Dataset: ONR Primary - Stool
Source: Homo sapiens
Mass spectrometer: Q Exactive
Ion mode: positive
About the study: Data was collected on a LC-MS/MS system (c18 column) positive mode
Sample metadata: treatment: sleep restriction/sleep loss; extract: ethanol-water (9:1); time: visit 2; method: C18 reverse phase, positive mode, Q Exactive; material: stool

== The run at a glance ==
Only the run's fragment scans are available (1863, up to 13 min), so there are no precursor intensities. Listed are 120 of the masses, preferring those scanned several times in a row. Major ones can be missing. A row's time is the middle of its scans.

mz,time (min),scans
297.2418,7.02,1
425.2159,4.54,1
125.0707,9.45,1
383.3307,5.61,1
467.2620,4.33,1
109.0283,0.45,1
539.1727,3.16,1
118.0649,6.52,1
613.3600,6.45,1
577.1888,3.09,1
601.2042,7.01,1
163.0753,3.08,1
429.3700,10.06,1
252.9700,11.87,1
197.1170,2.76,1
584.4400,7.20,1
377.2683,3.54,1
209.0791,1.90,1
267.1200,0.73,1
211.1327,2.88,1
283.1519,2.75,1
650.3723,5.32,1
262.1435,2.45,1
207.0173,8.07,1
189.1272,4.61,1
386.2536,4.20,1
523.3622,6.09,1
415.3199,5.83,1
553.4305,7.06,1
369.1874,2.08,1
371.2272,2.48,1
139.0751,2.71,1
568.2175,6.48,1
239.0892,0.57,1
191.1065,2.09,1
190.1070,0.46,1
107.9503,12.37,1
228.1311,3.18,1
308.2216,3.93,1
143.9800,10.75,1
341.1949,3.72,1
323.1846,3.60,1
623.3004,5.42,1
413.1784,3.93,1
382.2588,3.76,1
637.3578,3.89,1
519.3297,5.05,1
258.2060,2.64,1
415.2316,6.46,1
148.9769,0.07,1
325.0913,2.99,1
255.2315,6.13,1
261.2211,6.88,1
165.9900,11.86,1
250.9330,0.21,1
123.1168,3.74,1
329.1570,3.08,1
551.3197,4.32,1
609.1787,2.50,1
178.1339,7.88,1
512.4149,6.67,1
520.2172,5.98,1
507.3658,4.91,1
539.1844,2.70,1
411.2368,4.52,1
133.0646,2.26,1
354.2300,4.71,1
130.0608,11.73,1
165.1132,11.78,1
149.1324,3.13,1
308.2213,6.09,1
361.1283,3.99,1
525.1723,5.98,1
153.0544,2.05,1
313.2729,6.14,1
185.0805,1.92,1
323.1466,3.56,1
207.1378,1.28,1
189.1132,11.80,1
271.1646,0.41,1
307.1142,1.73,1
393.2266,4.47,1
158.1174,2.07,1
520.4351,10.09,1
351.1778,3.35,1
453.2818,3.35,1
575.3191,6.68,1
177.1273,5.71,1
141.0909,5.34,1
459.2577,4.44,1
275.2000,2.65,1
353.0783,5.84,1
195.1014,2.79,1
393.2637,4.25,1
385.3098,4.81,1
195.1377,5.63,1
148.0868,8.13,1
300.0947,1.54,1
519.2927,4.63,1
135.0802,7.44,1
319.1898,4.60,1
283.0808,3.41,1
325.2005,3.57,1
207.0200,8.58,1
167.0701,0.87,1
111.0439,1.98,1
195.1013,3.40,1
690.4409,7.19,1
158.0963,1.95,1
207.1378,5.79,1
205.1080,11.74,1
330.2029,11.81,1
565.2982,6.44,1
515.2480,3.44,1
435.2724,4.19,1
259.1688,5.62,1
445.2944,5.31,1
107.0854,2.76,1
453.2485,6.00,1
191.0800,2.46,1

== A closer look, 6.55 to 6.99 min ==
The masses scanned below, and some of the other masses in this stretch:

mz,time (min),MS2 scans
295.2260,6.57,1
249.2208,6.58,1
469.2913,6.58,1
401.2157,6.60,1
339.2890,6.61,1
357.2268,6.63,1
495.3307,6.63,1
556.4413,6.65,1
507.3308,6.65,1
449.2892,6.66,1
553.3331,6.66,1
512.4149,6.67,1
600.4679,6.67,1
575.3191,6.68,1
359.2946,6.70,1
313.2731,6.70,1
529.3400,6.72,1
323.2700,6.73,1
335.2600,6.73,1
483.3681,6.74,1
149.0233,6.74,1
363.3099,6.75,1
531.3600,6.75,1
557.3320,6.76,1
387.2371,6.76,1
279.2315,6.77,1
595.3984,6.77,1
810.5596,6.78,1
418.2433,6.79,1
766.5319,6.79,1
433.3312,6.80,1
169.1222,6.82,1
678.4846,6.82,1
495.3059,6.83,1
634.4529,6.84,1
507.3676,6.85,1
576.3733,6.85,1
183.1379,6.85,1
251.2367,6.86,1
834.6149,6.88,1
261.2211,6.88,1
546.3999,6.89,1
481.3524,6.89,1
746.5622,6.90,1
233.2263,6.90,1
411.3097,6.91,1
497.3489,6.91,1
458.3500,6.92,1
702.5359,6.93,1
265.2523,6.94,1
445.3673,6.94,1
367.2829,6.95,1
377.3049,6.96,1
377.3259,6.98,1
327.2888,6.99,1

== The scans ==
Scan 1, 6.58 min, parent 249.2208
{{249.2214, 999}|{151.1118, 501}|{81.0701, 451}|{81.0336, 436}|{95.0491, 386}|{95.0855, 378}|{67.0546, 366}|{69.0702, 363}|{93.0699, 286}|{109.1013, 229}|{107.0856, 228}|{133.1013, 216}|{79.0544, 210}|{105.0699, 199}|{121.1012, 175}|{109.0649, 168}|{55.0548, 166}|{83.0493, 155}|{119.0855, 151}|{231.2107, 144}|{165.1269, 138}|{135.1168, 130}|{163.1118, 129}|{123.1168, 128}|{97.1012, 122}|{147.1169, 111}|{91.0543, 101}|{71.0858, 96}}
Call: The ion is C17H29O+.

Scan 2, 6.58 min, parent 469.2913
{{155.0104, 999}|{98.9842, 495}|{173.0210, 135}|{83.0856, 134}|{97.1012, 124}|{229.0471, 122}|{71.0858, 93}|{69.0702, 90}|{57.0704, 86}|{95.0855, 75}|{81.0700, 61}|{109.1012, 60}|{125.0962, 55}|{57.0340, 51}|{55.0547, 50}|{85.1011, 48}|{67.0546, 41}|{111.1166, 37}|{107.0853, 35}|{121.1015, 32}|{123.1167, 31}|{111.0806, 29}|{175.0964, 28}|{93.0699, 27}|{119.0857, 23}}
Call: Assigned product ions: 173.0210 C3H10O6P+, 155.0104 C3H8O5P+, 98.9842 H4O4P+, 83.0856 C6H11+. [M+H]+ of LPG O-16:1, C22H45O8P.

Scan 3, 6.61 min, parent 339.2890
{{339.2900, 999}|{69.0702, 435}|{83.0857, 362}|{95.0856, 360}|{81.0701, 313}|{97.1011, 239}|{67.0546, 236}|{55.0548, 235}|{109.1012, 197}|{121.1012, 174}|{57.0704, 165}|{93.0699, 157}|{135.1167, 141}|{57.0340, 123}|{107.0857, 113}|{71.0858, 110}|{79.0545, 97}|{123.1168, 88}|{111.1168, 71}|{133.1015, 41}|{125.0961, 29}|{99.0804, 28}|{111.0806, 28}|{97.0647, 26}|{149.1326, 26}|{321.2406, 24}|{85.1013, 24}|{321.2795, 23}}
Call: Fragments: 97.1011 C7H13+, 95.0856 C7H11+, 83.0857 C6H11+, 81.0701 C6H9+, 69.0702 C5H9+, 67.0546 C5H7+. The ion is C21H39O3+. Class: Glycerolipids. Possibly formed in the source.

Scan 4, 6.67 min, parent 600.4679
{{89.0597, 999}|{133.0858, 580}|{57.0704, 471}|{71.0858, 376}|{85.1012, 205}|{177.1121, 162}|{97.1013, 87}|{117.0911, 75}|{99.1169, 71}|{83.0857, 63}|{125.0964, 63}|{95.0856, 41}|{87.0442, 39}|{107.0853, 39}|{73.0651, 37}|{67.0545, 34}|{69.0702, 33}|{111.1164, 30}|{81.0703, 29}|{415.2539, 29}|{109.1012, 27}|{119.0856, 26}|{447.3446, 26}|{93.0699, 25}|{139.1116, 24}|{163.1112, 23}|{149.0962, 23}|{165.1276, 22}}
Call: Fragment formulas: 89.0597 C4H9O2+, 71.0858 C5H11+, 57.0704 C4H9+. Neutral formula C30H62O10 ([M+NH4]+); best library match Polidocanol, SMILES CCCCCCCCCCCCOCCOCCOCCOCCOCCOCCOCCOCCOCCO. The spectrum does not place double bonds or branches. Compound class: Organic oxygen compounds > Organooxygen compounds.

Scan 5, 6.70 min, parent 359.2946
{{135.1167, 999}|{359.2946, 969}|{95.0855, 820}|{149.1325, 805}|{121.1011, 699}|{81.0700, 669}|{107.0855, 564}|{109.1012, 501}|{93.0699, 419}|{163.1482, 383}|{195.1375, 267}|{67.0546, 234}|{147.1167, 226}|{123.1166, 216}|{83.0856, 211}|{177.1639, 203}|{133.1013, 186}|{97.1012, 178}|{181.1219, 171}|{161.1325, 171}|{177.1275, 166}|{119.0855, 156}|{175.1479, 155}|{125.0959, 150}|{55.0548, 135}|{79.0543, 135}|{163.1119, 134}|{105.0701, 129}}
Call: Assigned ions: 149.1325 C11H17+, 135.1167 C10H15+, 95.0855 C7H11+, 81.0700 C6H9+. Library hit: Lithocholic acid; C24H40O3; [M+H-H2O]+; C12CCC3C(CCC4(C)C(C(C)CCC(=O)O)CCC34)C1(C)CCC(O)C2. Belongs to Lipids and lipid-like molecules / Steroids and steroid derivatives.

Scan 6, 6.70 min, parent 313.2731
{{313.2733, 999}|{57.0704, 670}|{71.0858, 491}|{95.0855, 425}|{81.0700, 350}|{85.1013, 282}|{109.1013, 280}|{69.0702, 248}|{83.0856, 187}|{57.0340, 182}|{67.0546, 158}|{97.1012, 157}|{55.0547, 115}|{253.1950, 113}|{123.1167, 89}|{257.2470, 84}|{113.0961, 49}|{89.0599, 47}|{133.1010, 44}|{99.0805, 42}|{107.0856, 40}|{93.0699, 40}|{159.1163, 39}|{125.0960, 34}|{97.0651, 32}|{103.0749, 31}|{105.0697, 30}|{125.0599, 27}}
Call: Assigned ions: 95.0855 C7H11+, 81.0700 C6H9+, 71.0858 C5H11+, 57.0704 C4H9+. The ion is C19H37O3+. Class: Glycerolipids.

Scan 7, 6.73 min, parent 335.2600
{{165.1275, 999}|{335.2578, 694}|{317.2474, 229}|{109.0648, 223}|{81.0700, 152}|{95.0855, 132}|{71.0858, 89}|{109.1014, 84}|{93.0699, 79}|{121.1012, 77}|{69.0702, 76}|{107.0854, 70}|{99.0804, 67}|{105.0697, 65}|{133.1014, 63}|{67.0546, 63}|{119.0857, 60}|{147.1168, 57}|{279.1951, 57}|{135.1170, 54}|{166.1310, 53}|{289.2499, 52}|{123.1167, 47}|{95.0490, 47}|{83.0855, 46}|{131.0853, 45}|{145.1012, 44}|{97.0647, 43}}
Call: Fragments with one fitting formula: 165.1275 C11H17O+, 109.0648 C7H9O+, 95.0855 C7H11+, 81.0700 C6H9+, 71.0858 C5H11+. Candidate ion formulas, none certain: C18H39O3S+, score 0.13. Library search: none.

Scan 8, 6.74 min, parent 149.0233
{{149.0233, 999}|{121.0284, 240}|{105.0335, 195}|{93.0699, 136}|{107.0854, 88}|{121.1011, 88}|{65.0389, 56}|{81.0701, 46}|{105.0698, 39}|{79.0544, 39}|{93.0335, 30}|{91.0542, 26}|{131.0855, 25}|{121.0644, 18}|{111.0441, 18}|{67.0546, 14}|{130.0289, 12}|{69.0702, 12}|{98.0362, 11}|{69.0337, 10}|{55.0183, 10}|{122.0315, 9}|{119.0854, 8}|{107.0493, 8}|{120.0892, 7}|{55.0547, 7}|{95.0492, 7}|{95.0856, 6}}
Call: The ion is C8H5O3+.

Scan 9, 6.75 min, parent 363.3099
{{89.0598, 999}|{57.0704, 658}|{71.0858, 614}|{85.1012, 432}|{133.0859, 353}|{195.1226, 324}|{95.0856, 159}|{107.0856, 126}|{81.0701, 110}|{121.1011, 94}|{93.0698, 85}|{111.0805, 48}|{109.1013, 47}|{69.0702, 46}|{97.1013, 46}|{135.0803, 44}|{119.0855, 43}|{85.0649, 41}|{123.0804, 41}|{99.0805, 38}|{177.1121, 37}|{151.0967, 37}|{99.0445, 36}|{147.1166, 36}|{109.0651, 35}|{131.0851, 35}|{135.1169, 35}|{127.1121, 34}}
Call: Fragments: 195.1226 C8H19O5+, 97.1013 C7H13+, 85.1012 C6H13+, 71.0858 C5H11+, 69.0702 C5H9+, 57.0704 C4H9+. C20H42O5, [M+H]+: 3,6,9,12-Tetraoxatetracosan-1-ol or an isomer (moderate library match). CCCCCCCCCCCCOCCOCCOCCOCCO Branching and double-bond position are not determined by this spectrum.

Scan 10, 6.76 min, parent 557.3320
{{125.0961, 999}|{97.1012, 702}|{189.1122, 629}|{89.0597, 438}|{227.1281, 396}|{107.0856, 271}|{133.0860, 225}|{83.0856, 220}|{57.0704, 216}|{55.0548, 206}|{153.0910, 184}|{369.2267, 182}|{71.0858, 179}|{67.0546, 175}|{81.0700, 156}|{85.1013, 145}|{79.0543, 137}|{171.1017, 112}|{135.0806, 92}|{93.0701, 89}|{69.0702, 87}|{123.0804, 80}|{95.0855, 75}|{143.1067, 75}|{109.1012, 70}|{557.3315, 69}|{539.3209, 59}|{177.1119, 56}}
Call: The ion is C29H49O10+.

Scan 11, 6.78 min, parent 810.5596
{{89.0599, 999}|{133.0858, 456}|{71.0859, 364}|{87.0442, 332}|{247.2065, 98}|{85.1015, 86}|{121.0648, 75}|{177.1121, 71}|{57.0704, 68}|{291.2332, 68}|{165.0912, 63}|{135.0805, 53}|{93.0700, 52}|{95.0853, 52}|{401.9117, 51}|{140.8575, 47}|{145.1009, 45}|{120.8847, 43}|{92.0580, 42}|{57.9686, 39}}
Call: Assigned ions: 247.2065 C17H27O+, 89.0599 C4H9O2+, 87.0442 C4H7O2+, 71.0859 C5H11+. C41H80NO14+; most likely C41H76O14 as [M+NH4]+. No structure assigned. Class: Phenol ethers.
Chance of each structure for C41H76O14 [M+NH4]+:
- CCCCCCCCCc1ccc(OCCOCCOCCOCCOCCOCCOCCOCCOCCOCCOCCOCCOCCO)cc1 (46%)
- CCCCCCC(C)(C)c1ccc(OCCOCCOCCOCCOCCOCCOCCOCCOCCOCCOCCOCCOCCO)cc1 (7%)
- CCC(C)CCC(CC)c1ccc(OCCOCCOCCOCCOCCOCCOCCOCCOCCOCCOCCOCCOCCO)cc1 (5%)
- CCCCCC(C)(CC)c1ccc(OCCOCCOCCOCCOCCOCCOCCOCCOCCOCCOCCOCCOCCO)cc1 (4%)
- other (38%)

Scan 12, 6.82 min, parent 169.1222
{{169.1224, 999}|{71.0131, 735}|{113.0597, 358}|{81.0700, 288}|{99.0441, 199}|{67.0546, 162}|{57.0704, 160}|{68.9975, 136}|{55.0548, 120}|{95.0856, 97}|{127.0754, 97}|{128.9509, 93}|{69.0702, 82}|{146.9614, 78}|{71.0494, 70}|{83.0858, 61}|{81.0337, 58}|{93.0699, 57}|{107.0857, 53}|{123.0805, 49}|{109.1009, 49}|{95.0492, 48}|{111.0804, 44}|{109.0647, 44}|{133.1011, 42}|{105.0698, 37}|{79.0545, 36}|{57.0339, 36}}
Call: Fragment formulas: 113.0597 C6H9O2+, 99.0441 C5H7O2+, 81.0700 C6H9+, 71.0131 C3H3O2+. The ion is C10H17O2+.

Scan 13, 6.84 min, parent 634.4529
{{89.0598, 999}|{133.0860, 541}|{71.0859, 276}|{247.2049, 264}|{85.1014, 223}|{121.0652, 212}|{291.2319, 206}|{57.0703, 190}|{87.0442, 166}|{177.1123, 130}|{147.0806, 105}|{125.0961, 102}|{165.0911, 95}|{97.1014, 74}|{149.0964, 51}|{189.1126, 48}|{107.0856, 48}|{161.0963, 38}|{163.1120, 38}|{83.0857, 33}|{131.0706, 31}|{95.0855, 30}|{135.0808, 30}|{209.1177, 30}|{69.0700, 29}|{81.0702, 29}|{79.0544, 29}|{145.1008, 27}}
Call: Fragments: 89.0598 C4H9O2+, 71.0859 C5H11+. C33H60O10, [M+NH4]+: Nonoxynol-9 or an isomer (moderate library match). CCCCCCCCCc1ccc(OCCOCCOCCOCCOCCOCCOCCOCCOCCO)cc1. (Phenol ethers)

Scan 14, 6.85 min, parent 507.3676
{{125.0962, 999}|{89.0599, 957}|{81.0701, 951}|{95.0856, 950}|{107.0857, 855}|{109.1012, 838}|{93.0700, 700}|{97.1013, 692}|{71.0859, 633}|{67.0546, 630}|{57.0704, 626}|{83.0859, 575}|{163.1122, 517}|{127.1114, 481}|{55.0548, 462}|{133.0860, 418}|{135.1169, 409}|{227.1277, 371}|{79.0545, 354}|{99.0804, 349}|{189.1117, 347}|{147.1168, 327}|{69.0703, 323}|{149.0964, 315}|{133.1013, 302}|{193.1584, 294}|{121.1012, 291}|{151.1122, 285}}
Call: Assigned product ions: 109.1012 C8H13+, 107.0857 C8H11+, 97.1013 C7H13+, 95.0856 C7H11+, 93.0700 C7H9+, 81.0701 C6H9+. The ion is C30H51O6+.

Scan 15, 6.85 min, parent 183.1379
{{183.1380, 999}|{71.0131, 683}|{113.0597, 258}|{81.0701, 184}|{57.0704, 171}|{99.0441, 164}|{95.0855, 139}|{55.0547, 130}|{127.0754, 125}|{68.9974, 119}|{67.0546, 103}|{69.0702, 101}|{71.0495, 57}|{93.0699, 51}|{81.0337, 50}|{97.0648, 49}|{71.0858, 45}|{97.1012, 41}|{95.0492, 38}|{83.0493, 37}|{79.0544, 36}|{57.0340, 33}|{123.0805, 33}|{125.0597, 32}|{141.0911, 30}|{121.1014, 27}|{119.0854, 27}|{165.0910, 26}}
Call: Fragment formulas: 113.0597 C6H9O2+, 99.0441 C5H7O2+, 95.0855 C7H11+, 81.0701 C6H9+, 71.0131 C3H3O2+, 57.0704 C4H9+. The ion is C11H19O2+.

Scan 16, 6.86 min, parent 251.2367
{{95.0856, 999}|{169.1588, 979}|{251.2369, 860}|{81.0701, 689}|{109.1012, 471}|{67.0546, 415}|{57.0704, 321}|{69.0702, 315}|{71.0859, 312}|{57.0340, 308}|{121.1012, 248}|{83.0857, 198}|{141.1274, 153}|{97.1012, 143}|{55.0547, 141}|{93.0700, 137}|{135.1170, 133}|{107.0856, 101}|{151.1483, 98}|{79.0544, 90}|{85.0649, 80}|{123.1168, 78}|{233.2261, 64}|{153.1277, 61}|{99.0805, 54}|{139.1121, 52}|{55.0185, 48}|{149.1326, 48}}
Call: Fragment formulas: 169.1588 C11H21O+, 109.1012 C8H13+, 95.0856 C7H11+, 81.0701 C6H9+, 67.0546 C5H7+, 57.0704 C4H9+. The ion is C17H31O+. Class: Organooxygen compounds.

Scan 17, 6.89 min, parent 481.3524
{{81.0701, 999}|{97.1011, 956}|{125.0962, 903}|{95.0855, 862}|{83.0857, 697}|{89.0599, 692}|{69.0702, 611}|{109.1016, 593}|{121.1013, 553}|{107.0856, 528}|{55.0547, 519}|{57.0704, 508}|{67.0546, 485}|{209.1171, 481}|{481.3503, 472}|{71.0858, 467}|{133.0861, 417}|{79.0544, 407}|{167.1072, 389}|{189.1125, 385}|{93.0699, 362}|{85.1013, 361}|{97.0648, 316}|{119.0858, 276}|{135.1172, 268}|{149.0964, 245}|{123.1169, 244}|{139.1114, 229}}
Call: Fragment formulas: 97.1011 C7H13+, 81.0701 C6H9+. Tentative composition C28H49O6+.

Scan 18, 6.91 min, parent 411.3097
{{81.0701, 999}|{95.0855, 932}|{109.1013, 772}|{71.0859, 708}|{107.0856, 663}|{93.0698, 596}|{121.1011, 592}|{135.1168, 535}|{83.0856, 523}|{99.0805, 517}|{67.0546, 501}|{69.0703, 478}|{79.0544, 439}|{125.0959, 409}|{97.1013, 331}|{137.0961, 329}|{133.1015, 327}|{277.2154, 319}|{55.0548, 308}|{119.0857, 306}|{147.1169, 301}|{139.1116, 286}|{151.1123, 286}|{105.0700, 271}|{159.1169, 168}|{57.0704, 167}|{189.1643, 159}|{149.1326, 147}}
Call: C24H43O5+; most likely C24H42O5 as [M+H]+. No structure assigned. This scan alone may not settle the call.

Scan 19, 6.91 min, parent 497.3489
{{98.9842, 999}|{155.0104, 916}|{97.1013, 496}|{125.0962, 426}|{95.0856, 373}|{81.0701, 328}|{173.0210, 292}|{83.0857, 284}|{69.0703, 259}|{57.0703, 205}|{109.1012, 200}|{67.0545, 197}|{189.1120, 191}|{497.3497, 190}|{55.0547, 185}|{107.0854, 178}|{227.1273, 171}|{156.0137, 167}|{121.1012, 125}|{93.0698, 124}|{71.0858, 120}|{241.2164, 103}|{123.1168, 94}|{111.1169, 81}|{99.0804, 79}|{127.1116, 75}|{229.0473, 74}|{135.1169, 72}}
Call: Fragments with one fitting formula: 97.1013 C7H13+, 95.0856 C7H11+, 83.0857 C6H11+, 81.0701 C6H9+, 69.0703 C5H9+. No formula scored well. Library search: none.

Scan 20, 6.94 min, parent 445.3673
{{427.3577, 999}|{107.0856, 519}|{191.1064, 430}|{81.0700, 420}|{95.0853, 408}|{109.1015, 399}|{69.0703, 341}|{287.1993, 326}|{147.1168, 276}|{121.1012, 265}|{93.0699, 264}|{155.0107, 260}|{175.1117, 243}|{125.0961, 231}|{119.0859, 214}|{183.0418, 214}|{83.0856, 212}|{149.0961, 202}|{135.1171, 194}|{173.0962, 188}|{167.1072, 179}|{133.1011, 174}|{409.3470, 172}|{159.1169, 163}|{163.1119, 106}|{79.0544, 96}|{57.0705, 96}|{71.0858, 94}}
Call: Fragment formulas: 427.3577 C29H47O2+, 191.1064 C12H15O2+, 109.1015 C8H13+, 107.0856 C8H11+, 95.0853 C7H11+, 81.0700 C6H9+. C29H49O3+; most likely C29H48O3 as [M+H]+. No structure assigned. Class: Steroids and steroid derivatives.

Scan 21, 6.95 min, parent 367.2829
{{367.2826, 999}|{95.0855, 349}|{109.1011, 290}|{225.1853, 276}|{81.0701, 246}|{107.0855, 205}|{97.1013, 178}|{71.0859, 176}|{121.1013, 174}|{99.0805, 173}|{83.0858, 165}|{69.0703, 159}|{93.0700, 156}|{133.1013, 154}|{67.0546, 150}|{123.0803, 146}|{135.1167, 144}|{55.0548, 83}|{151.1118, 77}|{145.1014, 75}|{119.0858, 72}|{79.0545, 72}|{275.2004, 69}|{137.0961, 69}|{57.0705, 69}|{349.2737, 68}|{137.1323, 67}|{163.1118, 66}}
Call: Fragments: 109.1011 C8H13+, 95.0855 C7H11+, 81.0701 C6H9+. Level 3: related to FA 18:2;O, with +C4H6O (+70.0419 Da). That gives C22H38O4 ([M+H]+). The link is tentative.

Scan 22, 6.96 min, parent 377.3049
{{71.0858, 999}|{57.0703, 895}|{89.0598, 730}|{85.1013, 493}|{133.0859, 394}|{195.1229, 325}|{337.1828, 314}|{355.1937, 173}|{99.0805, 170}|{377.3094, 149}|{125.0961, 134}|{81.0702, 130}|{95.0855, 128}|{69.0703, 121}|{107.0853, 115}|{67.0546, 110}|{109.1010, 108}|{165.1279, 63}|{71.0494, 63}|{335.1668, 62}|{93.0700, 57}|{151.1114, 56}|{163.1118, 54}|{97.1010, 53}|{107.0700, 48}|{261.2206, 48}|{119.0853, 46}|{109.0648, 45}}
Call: Peaks explained: 99.0805 C6H11O+, 95.0855 C7H11+, 85.1013 C6H13+, 81.0702 C6H9+, 71.0858 C5H11+, 57.0703 C4H9+. The ion is C24H41O3+.

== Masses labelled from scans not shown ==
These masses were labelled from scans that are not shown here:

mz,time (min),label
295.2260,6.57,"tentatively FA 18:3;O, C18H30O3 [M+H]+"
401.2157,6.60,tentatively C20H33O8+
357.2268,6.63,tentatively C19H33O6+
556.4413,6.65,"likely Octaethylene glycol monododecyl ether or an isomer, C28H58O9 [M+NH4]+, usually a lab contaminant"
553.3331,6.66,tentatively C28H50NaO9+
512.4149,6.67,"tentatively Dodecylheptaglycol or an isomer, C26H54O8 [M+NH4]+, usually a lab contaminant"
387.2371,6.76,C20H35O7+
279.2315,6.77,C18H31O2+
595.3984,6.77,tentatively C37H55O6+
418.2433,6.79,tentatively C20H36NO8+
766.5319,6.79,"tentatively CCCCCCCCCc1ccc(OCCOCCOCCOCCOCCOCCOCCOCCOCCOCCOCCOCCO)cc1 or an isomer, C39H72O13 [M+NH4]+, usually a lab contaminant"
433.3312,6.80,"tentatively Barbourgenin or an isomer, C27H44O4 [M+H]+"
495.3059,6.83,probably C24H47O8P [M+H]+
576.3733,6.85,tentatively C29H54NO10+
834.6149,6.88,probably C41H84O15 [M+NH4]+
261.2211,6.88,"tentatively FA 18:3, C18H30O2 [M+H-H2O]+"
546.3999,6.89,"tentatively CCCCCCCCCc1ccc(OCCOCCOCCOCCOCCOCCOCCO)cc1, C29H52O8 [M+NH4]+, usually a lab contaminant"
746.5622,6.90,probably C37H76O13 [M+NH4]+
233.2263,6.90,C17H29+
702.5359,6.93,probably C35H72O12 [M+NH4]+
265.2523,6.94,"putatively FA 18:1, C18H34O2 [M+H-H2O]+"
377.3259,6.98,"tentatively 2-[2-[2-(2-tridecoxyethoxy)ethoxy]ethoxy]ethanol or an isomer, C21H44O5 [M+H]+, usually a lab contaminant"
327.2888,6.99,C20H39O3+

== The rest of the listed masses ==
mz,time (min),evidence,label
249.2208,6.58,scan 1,C17H29O+
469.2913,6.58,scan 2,"LPG O-16:1, C22H45O8P [M+H]+"
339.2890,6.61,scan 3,C21H39O3+
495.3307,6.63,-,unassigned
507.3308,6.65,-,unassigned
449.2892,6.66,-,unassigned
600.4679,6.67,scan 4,"putatively Polidocanol or an isomer, C30H62O10 [M+NH4]+, usually a lab contaminant"
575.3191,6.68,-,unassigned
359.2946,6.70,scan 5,"putatively Lithocholic acid, C24H40O3 [M+H-H2O]+"
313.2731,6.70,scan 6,C19H37O3+
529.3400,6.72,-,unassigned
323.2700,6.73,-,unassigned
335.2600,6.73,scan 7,unassigned
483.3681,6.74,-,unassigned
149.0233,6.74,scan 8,C8H5O3+
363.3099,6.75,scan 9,"tentatively 3,6,9,12-Tetraoxatetracosan-1-ol or an isomer, C20H42O5 [M+H]+, usually a lab contaminant"
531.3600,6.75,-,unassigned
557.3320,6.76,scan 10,C29H49O10+
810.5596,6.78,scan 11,probably C41H76O14 [M+NH4]+
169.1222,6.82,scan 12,C10H17O2+
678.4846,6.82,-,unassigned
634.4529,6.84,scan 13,"tentatively Nonoxynol-9 or an isomer, C33H60O10 [M+NH4]+, usually a lab contaminant"
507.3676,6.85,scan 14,C30H51O6+
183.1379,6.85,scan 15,C11H19O2+
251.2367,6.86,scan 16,C17H31O+
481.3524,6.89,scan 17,tentatively C28H49O6+
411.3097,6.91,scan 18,probably C24H42O5 [M+H]+
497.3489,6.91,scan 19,unassigned
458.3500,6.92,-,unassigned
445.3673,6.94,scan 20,probably C29H48O3 [M+H]+
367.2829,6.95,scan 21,probably C22H38O4 [M+H]+
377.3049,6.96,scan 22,C24H41O3+